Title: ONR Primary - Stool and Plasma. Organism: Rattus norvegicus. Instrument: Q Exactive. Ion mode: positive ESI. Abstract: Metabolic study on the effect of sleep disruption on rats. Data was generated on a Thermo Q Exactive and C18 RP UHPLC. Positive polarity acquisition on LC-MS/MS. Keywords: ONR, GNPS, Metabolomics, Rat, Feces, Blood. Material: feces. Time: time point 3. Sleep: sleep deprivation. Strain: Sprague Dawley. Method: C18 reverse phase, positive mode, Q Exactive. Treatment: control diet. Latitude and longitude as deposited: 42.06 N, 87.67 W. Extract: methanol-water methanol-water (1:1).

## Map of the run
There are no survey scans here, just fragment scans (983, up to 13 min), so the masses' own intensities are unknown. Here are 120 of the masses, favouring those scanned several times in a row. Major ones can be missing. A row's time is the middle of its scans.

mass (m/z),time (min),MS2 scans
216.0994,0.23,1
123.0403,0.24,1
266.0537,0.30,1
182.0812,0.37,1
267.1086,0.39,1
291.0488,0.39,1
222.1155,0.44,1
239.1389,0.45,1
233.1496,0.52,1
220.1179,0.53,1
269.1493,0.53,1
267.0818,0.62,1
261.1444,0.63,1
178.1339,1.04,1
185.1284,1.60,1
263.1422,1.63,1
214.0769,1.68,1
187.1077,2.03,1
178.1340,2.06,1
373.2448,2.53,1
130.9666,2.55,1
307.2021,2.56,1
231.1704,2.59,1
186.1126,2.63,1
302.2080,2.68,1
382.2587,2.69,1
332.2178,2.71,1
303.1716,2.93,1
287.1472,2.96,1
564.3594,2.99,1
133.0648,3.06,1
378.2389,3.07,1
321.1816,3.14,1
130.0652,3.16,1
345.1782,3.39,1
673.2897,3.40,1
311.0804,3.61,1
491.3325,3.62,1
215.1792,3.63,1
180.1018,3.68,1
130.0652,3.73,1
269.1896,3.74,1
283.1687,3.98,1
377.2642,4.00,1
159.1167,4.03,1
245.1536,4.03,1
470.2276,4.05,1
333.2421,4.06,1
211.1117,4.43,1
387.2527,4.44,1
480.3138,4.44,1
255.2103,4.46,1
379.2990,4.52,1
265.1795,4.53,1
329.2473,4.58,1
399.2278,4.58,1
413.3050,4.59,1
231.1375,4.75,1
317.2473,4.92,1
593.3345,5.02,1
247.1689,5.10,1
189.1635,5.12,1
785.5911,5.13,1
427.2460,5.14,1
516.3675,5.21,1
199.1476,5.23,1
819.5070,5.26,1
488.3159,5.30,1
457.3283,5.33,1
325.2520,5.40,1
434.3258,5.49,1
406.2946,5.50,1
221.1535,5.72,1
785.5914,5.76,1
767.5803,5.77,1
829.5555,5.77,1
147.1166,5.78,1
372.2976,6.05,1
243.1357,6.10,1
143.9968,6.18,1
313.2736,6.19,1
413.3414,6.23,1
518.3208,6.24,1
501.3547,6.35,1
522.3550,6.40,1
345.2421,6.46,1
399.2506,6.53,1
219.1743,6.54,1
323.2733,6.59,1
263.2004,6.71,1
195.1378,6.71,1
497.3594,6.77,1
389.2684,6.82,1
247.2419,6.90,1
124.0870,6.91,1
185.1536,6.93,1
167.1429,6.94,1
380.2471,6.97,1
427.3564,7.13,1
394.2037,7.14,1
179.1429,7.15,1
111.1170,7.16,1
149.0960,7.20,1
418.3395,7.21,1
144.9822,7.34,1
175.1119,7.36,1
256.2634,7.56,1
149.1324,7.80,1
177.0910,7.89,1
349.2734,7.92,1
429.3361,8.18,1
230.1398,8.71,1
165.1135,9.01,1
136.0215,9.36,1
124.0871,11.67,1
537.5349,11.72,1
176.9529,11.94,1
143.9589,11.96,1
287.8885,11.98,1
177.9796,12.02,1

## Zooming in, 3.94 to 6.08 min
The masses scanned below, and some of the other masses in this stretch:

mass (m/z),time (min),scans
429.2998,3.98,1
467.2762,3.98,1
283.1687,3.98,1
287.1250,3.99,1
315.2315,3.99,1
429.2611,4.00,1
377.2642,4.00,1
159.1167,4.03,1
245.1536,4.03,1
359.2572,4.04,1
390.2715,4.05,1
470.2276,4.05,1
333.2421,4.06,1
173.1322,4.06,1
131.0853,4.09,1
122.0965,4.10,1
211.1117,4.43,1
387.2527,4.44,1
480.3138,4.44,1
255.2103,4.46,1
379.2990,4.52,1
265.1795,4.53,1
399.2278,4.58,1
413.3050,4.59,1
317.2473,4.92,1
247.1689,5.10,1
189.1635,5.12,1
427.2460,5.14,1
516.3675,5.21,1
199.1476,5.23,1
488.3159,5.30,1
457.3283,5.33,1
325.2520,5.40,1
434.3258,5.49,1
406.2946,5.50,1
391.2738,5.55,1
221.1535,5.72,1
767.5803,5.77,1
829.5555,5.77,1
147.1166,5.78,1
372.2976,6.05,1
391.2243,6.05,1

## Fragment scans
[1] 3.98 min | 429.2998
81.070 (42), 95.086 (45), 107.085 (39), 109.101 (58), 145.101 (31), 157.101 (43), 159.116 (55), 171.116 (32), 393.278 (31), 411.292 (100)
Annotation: Ion formula C27H41O4+; adduct and structure open. Confidence 1.00.
Peak assignments: m/z 81.070 C6H9+; m/z 95.086 C7H11+; m/z 107.085 C8H11+; m/z 109.101 C8H13+; m/z 145.101 C11H13+; m/z 157.101 C12H13+; m/z 159.116 C12H15+; m/z 171.116 C13H15+

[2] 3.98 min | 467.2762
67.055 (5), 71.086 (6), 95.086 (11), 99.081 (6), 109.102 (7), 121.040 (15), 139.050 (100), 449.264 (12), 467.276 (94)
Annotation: Tentative composition C24H39N2O7+. A better scan would help confirm this. Confidence 0.58.
Peak assignments: m/z 67.055 C5H7+; m/z 71.086 C5H11+; m/z 95.086 C7H11+; m/z 99.081 C6H11O+; m/z 109.102 C8H13+; m/z 121.040 C6H5N2O+; m/z 139.050 C6H7N2O2+; m/z 449.264 C24H37N2O6+ loss of H2O; m/z 467.276 C24H39N2O7+ precursor

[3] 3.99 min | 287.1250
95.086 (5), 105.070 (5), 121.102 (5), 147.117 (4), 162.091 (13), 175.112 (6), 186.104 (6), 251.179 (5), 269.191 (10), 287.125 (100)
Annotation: C15H20NaO4+; most likely C15H20O4 as [M+Na]+. No structure assigned. Confidence 0.75.
Peak assignments: m/z 95.086 C7H11+; m/z 105.070 C8H9+; m/z 121.102 C9H13+; m/z 147.117 C11H15+; m/z 175.112 C12H15O+; m/z 186.104 C13H14O+•; m/z 287.125 C15H20NaO4+ precursor

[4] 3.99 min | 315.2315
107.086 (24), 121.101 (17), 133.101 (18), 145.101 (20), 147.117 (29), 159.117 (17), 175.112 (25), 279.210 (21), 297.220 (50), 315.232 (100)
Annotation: Ion formula C21H31O2+; adduct and structure open. Confidence 1.00. Class: Steroids and steroid derivatives.
Peak assignments: m/z 107.086 C8H11+; m/z 121.101 C9H13+; m/z 133.101 C10H13+; m/z 145.101 C11H13+; m/z 147.117 C11H15+; m/z 159.117 C12H15+; m/z 175.112 C12H15O+; m/z 279.210 C21H27+ loss of 2 H2O; m/z 315.232 C21H31O2+ precursor

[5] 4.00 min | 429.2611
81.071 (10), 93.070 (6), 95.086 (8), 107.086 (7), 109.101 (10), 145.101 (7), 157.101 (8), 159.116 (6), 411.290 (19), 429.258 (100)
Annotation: Small ions: 145.101 C11H13+, 109.101 C8H13+, 107.086 C8H11+, 95.086 C7H11+, 93.070 C7H9+, 81.071 C6H9+.

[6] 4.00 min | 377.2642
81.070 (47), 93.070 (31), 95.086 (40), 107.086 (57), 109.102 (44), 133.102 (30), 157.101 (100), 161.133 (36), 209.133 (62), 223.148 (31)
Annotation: Candidate ion formulas, none certain: C18H37N2O6+, score 0.25. Small ions: 161.133 C12H17+, 157.101 C12H13+, 133.102 C10H13+, 109.102 C8H13+, 107.086 C8H11+, 95.086 C7H11+, 93.070 C7H9+, 81.070 C6H9+.

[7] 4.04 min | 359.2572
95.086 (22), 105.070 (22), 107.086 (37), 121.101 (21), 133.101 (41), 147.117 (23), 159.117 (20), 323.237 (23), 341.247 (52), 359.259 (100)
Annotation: Losses from the precursor: H2O to 341.247, 2 H2O to 323.237. Small ions: 159.117 C12H15+, 147.117 C11H15+, 133.101 C10H13+, 121.101 C9H13+, 107.086 C8H11+, 105.070 C8H9+, 95.086 C7H11+.

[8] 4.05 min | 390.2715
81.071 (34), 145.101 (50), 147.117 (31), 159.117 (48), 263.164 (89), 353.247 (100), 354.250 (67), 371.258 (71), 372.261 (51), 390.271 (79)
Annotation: Ion formula C24H37O4+; adduct and structure open. Confidence 0.94. Class: Steroids and steroid derivatives. The selected precursor is its M+1 isotope peak.

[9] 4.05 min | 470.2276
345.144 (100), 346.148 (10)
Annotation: Candidate ion formulas, none certain: C25H32N3O6+, score 0.09.

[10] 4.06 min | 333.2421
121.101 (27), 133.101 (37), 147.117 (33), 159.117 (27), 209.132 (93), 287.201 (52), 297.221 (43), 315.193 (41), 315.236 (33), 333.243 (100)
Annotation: C21H33O3+; most likely C21H32O3 as [M+H]+. No structure assigned. Confidence 0.75.
Ranked candidates for C21H32O3 [M+H]+: 21-Hydroxypregnenolone, CC12CCC(O)CC1=CCC1C2CCC2(C)C(C(=O)CO)CCC12, p=0.06; 7alpha-hydroxypregnenolone, CC(=O)C1CCC2C3C(O)C=C4CC(O)CCC4(C)C3CCC12C, p=0.05; C#CC1(O)CCC2C3CCC4CC(O)C(O)CC4(C)C3CCC21C, p=0.04; other, p=0.85
Peak assignments: m/z 121.101 C9H13+; m/z 133.101 C10H13+; m/z 147.117 C11H15+; m/z 159.117 C12H15+; m/z 287.201 C19H27O2+ loss of C2H6O; m/z 297.221 C21H29O+ loss of 2 H2O; m/z 333.243 C21H33O3+ precursor

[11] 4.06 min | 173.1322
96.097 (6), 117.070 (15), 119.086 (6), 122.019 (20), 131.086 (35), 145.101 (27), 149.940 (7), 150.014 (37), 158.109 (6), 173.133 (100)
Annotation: Ion formula C13H17+; adduct and structure open. Confidence 0.95.
Ranked candidates for C13H18O [M+H-H2O]+: 1,4,4-trimethyl-2,3-dihydronaphthalen-1-ol, CC1(C)CCC(C)(O)c2ccccc21, p=0.04; 2-(5,6,7,8-tetrahydronaphthalen-2-yl)propan-2-ol, CC(C)(O)c1ccc2c(c1)CCCC2, p=0.04; 2-(5,6,7,8-tetrahydronaphthalen-1-yl)propan-2-ol, CC(C)(O)c1cccc2c1CCCC2, p=0.03; other, p=0.89
Peak assignments: m/z 117.070 C9H9+ loss of C4H8; m/z 119.086 C9H11+ loss of C4H6; m/z 131.086 C10H11+ loss of C3H6; m/z 145.101 C11H13+ loss of C2H4; m/z 158.109 C12H14+•; m/z 173.133 C13H17+ precursor

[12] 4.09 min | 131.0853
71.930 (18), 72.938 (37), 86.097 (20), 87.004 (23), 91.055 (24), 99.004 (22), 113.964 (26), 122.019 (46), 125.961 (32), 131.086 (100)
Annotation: Small ions: 91.055 C7H7+. Often a marker: 91.055 (benzyl or tropylium); isomers are possible.

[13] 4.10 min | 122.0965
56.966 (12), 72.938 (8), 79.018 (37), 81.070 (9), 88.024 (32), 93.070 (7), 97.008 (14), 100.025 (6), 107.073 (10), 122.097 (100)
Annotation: C8H12N+; most likely C8H11N as [M+H]+. No structure assigned.

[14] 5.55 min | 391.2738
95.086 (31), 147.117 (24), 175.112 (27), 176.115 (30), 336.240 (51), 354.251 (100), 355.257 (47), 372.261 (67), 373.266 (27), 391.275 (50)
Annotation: Small ions: 147.117 C11H15+, 95.086 C7H11+.

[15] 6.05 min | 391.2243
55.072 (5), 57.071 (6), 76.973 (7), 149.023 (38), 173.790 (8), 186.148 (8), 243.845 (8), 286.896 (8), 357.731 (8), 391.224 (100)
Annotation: Tentative composition C24H32NaO3+. Another ion of the same compound would help confirm this.

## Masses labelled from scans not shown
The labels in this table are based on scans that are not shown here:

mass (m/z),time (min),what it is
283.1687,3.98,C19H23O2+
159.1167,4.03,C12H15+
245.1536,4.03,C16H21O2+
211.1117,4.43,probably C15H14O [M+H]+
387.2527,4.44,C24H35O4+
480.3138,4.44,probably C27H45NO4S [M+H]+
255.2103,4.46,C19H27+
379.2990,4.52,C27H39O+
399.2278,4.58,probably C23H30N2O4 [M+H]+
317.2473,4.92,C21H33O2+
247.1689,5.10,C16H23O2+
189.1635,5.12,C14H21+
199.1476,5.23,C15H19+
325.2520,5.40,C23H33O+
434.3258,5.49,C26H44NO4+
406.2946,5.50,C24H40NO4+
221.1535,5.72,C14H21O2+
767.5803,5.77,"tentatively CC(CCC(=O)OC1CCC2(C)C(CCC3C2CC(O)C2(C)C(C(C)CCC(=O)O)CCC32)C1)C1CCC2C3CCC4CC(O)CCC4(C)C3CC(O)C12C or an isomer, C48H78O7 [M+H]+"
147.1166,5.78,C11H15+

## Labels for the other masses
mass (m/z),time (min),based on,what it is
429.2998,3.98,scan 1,C27H41O4+
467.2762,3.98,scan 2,tentatively C24H39N2O7+
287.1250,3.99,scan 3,probably C15H20O4 [M+Na]+
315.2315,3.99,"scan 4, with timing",probably [M+H-H2O]+ of the molecule that gives 333.2421 (C21H32O3)
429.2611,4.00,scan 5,unassigned
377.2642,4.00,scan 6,unassigned
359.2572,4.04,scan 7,unassigned
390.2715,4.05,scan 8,perhaps an isotope peak of C24H37O4+
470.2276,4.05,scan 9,unassigned
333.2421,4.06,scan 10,probably C21H32O3 [M+H]+
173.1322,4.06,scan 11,C13H17+
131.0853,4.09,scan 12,unassigned
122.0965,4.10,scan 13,probably C8H11N [M+H]+
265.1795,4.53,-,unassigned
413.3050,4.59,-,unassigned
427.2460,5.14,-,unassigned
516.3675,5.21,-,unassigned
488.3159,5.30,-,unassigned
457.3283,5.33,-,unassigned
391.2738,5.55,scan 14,unassigned
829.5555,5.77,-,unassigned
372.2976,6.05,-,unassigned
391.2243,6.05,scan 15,tentatively C24H32NaO3+

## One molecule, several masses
- At 4.06 min, 2 masses probably come from one molecule, C21H32O3: 333.2421 [M+H]+ and 315.2315 [M+H-H2O]+.